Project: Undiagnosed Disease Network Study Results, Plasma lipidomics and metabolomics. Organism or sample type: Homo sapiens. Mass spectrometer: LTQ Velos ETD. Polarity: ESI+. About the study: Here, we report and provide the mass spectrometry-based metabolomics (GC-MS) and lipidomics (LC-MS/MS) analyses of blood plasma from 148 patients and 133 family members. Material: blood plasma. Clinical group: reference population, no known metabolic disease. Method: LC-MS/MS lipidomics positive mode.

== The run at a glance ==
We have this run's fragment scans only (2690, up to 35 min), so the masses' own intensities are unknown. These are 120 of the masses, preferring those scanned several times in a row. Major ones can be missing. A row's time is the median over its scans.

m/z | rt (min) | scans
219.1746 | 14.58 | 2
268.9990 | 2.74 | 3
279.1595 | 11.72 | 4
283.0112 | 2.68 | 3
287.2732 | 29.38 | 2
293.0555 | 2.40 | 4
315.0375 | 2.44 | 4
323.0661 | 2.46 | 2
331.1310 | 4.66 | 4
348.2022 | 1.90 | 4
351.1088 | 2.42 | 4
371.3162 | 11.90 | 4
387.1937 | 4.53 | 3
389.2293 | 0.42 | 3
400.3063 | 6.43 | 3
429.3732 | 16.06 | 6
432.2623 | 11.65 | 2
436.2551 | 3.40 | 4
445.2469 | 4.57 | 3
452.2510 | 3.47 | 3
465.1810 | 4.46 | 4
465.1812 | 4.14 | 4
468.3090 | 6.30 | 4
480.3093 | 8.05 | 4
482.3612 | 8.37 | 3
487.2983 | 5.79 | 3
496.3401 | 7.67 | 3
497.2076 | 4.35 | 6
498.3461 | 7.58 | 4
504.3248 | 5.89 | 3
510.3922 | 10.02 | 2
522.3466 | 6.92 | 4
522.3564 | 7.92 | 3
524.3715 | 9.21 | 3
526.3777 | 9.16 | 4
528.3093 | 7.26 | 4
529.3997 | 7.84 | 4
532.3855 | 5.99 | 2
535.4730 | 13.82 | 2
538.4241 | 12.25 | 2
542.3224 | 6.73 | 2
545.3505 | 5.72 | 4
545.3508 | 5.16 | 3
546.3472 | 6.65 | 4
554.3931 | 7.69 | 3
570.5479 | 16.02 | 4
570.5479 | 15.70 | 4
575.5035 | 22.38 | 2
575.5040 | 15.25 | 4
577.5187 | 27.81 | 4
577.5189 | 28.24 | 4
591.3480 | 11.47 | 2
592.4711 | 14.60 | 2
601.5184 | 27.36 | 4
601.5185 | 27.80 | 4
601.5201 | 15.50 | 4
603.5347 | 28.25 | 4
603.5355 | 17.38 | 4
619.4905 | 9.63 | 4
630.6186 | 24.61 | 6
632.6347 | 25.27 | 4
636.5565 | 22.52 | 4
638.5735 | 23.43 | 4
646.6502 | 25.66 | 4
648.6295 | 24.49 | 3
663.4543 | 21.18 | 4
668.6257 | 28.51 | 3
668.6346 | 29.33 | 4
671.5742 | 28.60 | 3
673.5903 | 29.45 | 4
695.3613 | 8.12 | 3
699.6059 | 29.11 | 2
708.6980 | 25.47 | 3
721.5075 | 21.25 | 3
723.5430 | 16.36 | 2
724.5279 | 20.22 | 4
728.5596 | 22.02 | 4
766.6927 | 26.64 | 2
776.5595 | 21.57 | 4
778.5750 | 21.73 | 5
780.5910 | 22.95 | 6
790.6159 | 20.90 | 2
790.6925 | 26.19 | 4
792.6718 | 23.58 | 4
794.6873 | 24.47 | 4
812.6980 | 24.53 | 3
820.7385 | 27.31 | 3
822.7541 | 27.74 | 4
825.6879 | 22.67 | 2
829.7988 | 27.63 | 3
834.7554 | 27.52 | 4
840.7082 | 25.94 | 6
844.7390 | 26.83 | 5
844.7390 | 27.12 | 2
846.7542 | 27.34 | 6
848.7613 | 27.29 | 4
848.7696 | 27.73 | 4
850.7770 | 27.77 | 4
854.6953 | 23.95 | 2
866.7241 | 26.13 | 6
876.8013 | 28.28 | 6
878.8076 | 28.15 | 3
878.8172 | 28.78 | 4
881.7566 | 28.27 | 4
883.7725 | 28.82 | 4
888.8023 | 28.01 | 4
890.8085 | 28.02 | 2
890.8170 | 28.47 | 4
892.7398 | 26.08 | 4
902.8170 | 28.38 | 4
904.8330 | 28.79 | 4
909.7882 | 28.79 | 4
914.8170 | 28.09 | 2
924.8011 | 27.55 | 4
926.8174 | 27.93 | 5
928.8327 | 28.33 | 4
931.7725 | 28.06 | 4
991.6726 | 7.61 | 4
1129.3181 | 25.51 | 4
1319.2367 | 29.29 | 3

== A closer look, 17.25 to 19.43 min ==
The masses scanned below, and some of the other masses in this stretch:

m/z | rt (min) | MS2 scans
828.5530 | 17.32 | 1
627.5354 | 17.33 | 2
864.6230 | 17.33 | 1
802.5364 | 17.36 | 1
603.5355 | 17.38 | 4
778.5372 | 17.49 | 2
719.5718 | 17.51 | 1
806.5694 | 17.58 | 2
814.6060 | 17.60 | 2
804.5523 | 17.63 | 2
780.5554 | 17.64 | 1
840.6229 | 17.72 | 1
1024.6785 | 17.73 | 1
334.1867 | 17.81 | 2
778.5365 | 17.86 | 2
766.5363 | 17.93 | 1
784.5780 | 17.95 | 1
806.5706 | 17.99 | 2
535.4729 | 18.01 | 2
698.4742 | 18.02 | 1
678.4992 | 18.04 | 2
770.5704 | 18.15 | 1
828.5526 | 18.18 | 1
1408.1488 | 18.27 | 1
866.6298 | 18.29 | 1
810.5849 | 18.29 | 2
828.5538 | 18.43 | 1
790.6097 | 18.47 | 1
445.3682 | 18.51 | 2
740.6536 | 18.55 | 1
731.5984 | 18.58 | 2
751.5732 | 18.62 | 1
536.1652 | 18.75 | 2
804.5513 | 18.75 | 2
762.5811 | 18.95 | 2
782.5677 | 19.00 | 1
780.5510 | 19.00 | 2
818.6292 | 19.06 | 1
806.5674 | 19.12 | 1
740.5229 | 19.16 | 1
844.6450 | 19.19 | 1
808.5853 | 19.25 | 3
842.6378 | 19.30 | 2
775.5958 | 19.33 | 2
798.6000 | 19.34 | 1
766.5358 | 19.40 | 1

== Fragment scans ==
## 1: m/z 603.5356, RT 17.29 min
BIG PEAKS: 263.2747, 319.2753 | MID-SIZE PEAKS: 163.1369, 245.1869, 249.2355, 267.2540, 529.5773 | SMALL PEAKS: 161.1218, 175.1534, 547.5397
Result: Ion formula probably C39H71O4+.

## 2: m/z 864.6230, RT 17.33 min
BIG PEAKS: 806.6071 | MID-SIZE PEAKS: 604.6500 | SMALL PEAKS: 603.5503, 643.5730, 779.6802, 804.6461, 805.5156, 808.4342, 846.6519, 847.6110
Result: Ion formula probably C46H90NO11S+. This scan alone may not settle the call. Much of the strong signal is not assigned to this ion.

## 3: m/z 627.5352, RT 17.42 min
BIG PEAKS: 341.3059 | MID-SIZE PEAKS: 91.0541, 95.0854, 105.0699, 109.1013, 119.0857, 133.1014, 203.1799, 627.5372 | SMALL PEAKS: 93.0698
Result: Ion formula probably C41H71O4+.
Peaks: 91.0541 C7H7+ | 93.0698 C7H9+ | 95.0854 C7H11+ | 105.0699 C8H9+ | 109.1013 C8H13+ | 119.0857 C9H11+ | 133.1014 C10H13+ | 203.1799 C15H23+ | 341.3059 C21H41O3+ | 627.5372 C41H71O4+ (precursor)

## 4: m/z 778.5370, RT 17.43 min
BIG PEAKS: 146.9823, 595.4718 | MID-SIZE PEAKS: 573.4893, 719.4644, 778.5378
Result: Ion formula probably C42H78NNaO8P+. Confidence 0.51. Likely class: Glycerophospholipids.
Peaks: 146.9823 C2H5NaO4P+ | 573.4893 C37H65O4+ | 719.4644 C39H69NaO8P+ loss of C3H9N | 778.5378 C42H78NNaO8P+ (precursor)

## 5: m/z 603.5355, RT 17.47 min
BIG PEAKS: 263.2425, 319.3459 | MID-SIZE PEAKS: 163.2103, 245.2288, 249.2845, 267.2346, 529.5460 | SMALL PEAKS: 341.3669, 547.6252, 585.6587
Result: Ion formula probably C39H71O4+.

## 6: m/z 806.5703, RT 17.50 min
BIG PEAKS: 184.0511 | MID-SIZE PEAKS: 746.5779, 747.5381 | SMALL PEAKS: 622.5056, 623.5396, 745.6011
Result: Ion formula probably C46H81NO8P+. This scan alone may not settle the call.

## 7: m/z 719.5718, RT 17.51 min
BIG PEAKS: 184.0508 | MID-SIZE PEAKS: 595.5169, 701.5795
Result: Ion C39H80N2O7P+, likely [M+H]+ of C39H79N2O7P; structure open. This scan alone may not settle the call. Confidence 0.75.
Peaks: 595.5169 C32H72N2O5P+ loss of C7H8O2

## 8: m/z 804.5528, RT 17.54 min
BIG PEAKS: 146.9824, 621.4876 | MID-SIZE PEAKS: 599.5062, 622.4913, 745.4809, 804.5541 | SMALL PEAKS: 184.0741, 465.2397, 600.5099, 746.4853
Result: Ion C44H80NNaO8P+, likely [M+Na]+ of C44H80NO8P; structure open. Confidence 0.82. Likely class: Glycerophospholipids.
Peaks: 146.9824 C2H5NaO4P+ | 599.5062 C39H67O4+ | 745.4809 C41H71NaO8P+ loss of C3H9N | 804.5541 C44H80NNaO8P+ (precursor)

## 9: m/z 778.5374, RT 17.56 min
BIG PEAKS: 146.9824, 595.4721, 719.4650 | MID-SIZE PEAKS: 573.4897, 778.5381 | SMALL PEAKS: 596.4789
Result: Ion formula probably C42H78NNaO8P+. Confidence 0.51.
Peaks: 146.9824 C2H5NaO4P+ | 573.4897 C37H65O4+ | 719.4650 C39H69NaO8P+ loss of C3H9N | 778.5381 C42H78NNaO8P+ (precursor)

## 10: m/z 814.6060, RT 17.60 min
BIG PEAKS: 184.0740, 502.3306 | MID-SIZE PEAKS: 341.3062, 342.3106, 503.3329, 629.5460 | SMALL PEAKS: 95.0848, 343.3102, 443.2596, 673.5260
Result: Not annotated.

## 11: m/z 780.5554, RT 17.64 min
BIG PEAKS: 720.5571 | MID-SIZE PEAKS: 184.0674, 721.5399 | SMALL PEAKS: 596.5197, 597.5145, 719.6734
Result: Ion formula probably C44H79NO8P+.

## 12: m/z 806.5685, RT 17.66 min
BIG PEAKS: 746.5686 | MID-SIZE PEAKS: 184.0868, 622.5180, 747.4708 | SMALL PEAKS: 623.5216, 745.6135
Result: Ion formula probably C46H81NO8P+. This scan alone may not settle the call.

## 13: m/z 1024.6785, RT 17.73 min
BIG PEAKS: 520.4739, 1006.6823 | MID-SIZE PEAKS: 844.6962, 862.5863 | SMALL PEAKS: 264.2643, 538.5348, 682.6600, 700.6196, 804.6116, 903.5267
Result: Ion formula probably C52H98NO18+.

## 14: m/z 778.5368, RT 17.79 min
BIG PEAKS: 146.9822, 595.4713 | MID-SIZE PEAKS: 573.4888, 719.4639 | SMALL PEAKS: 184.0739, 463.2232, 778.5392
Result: Ion formula probably C42H78NNaO8P+. Confidence 0.51. Likely class: Glycerophospholipids.
Peaks: 146.9822 C2H5NaO4P+ | 463.2232 C23H37NaO6P+ | 719.4639 C39H69NaO8P+ loss of C3H9N | 778.5392 C42H78NNaO8P+ (precursor)

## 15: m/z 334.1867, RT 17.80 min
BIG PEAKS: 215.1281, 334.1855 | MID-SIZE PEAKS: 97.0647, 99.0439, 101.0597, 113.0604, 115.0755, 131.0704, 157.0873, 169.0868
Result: Ion formula probably C15H28NO7+. This spectrum alone may not be enough to confirm it. Confidence 0.80.
Peaks: 97.0647 C6H9O+ | 99.0439 C5H7O2+ | 101.0597 C5H9O2+ | 113.0604 C6H9O2+ | 115.0755 C6H11O2+ | 131.0704 C6H11O3+ | 169.0868 C9H13O3+ loss of C6H15NO4 | 215.1281 C11H19O4+ loss of C4H9NO3 | 334.1855 C15H28NO7+ (precursor)

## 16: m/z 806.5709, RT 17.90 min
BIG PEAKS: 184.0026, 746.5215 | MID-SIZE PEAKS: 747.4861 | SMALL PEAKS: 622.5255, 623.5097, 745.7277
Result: Ion formula probably C46H81NO8P+. This scan alone may not settle the call.

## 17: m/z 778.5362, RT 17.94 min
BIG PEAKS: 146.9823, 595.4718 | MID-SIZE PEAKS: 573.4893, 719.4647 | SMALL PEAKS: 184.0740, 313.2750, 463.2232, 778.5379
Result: Ion formula probably C42H78NNaO8P+. Confidence 0.51. Likely class: Glycerophospholipids.
Peaks: 146.9823 C2H5NaO4P+ | 313.2750 C19H37O3+ | 463.2232 C23H37NaO6P+ | 573.4893 C37H65O4+ | 719.4647 C39H69NaO8P+ loss of C3H9N | 778.5379 C42H78NNaO8P+ (precursor)

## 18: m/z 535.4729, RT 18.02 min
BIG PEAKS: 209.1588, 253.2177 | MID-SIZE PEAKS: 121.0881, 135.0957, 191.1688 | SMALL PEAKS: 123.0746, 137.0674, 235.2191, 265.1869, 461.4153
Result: Ion formula probably C34H63O4+.

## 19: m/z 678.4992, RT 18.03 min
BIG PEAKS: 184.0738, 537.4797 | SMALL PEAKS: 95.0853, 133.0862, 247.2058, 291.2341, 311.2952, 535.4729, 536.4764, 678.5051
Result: Ion formula probably C36H71NO8P+. The selected precursor is its M+2 isotope peak. Confidence 0.62.

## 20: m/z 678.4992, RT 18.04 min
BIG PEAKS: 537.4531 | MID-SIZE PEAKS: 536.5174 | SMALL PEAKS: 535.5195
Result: Ion formula probably C36H71NO8P+. The selected precursor is its M+2 isotope peak. Confidence 0.68.

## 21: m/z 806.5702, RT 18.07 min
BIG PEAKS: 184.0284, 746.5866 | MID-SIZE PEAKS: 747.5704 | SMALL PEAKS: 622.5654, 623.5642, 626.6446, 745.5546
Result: Ion C46H81NO8P+, likely [M+H]+ of C46H80NO8P; structure open. Confidence 0.79. Likely class: Glycerophospholipids.
Peaks: 184.0284 C8H9O3P+• | 745.5546 C45H78O6P+ loss of CH3NO2 | 747.5704 C45H80O6P+ loss of CHNO2

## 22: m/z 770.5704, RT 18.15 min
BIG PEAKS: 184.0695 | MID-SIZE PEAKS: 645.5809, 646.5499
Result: The ion is C43H81NO8P+.

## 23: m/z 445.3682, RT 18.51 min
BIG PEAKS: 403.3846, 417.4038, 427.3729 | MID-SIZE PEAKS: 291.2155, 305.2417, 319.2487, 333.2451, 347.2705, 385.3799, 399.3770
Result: The ion is C29H49O3+. This scan alone may not settle the call. Much of the strong signal is not assigned to this ion.

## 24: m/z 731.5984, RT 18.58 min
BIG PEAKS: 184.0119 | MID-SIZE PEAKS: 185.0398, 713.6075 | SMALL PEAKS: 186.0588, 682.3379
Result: Ion formula probably C41H82N2O6P+. The selected precursor is its M+2 isotope peak.

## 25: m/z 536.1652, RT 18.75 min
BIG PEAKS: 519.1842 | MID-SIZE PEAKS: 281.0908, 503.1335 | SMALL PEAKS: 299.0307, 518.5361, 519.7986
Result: Likely siloxane background ion. This scan alone may not settle the call. Confidence 0.93.

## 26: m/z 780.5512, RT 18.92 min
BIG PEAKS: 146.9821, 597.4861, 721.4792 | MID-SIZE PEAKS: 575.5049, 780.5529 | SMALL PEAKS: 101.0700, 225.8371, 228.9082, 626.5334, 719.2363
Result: Ion C42H80NNaO8P+, likely [M+Na]+ of C42H80NO8P; structure open. Confidence 0.81. Likely class: Glycerophospholipids.
Peaks: 146.9821 C2H5NaO4P+ | 575.5049 C37H67O4+ | 721.4792 C39H71NaO8P+ loss of C3H9N | 780.5529 C42H80NNaO8P+ (precursor)

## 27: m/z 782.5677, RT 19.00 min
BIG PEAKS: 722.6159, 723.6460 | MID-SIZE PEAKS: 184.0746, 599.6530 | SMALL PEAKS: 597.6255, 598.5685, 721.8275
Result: Ion formula probably C44H81NO8P+. Much of the strong signal is not assigned to this ion.

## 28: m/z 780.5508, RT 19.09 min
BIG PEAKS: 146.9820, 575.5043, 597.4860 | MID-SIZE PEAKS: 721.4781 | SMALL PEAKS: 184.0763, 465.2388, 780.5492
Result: Ion C42H80NNaO8P+, likely [M+Na]+ of C42H80NO8P; structure open. Confidence 0.83.
Peaks: 146.9820 C2H5NaO4P+ | 465.2388 C23H39NaO6P+ | 721.4781 C39H71NaO8P+ loss of C3H9N | 780.5492 C42H80NNaO8P+ (precursor)

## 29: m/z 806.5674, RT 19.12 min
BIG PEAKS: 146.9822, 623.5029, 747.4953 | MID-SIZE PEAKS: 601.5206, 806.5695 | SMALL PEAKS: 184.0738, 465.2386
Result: Probably PC 36:3, C44H82NO8P, as [M+Na]+. Confidence 0.83.
Peaks: 146.9822 C2H5NaO4P+ | 601.5206 C39H69O4+ | 747.4953 C41H73NaO8P+ loss of C3H9N | 806.5695 C44H82NNaO8P+ (precursor)

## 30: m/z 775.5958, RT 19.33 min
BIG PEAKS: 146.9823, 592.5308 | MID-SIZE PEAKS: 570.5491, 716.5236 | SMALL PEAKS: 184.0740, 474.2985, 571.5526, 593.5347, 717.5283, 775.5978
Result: Ion formula probably C42H84N2O8P+. This scan alone may not settle the call. Confidence 0.80.
Peaks: 474.2985 C24H45NO6P+ | 592.5308 C37H70NO4+ loss of C5H14NO4P | 716.5236 C39H75NO8P+ loss of C3H9N | 775.5978 C42H84N2O8P+ (precursor)

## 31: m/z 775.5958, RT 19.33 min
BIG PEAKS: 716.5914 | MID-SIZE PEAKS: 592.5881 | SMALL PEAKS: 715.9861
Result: Ion formula probably C42H84N2O8P+. This scan alone may not settle the call.

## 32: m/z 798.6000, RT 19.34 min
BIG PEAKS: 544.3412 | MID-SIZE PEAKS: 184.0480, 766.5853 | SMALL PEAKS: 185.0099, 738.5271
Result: Ion formula probably C45H85NO8P+. This scan alone may not settle the call. Confidence 0.69.
Peaks: 544.3412 C28H51NO7P+

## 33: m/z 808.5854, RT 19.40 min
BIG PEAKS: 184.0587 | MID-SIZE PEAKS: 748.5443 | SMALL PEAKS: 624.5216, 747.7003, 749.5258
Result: Ion formula probably C46H83NO8P+. This scan alone may not settle the call.

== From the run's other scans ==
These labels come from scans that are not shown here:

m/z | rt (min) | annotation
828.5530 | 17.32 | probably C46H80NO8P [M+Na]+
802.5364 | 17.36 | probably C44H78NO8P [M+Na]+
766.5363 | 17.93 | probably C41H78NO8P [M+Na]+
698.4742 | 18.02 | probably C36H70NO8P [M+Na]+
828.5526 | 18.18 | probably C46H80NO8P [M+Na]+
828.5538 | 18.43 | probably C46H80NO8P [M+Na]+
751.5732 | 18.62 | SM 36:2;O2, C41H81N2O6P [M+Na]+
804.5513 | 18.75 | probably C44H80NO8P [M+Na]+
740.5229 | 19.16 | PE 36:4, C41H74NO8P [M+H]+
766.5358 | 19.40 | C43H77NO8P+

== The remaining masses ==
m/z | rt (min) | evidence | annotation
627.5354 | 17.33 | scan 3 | tentatively C41H71O4+
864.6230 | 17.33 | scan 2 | tentatively C46H90NO11S+ (the spectrum may be mixed)
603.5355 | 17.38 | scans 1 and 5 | tentatively C39H71O4+
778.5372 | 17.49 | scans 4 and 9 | tentatively C42H78NNaO8P+
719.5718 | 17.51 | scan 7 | probably C39H79N2O7P [M+H]+
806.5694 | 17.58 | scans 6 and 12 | tentatively C46H81NO8P+
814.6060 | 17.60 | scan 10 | unlabelled
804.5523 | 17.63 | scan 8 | probably C44H80NO8P [M+Na]+
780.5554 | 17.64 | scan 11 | tentatively C44H79NO8P+
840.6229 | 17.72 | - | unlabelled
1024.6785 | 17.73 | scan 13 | tentatively C52H98NO18+
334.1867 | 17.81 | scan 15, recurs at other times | tentatively C15H28NO7+ (perhaps background, or a peak's tail)
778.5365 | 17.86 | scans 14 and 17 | tentatively C42H78NNaO8P+
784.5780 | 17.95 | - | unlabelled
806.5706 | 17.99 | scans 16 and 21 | probably C46H80NO8P [M+H]+
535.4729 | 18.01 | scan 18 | tentatively C34H63O4+
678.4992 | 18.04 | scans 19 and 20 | perhaps an isotope peak of C36H71NO8P+
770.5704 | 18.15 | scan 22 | probably C43H81NO8P+
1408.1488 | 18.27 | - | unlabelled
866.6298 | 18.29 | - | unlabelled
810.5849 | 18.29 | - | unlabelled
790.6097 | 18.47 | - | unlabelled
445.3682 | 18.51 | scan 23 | probably C29H49O3+ (the spectrum may be mixed)
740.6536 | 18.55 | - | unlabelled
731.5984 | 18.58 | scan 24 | perhaps an isotope peak of C41H82N2O6P+
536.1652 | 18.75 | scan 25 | probably a siloxane background ion
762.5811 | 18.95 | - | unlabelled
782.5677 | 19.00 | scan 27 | tentatively C44H81NO8P+ (the spectrum may be mixed)
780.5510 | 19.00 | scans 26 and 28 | probably C42H80NO8P [M+Na]+
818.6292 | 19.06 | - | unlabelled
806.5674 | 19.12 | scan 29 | likely PC 36:3, C44H82NO8P [M+Na]+
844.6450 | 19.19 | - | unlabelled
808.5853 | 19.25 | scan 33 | tentatively C46H83NO8P+
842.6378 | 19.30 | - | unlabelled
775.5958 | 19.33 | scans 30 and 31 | tentatively C42H84N2O8P+
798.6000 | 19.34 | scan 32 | tentatively C45H85NO8P+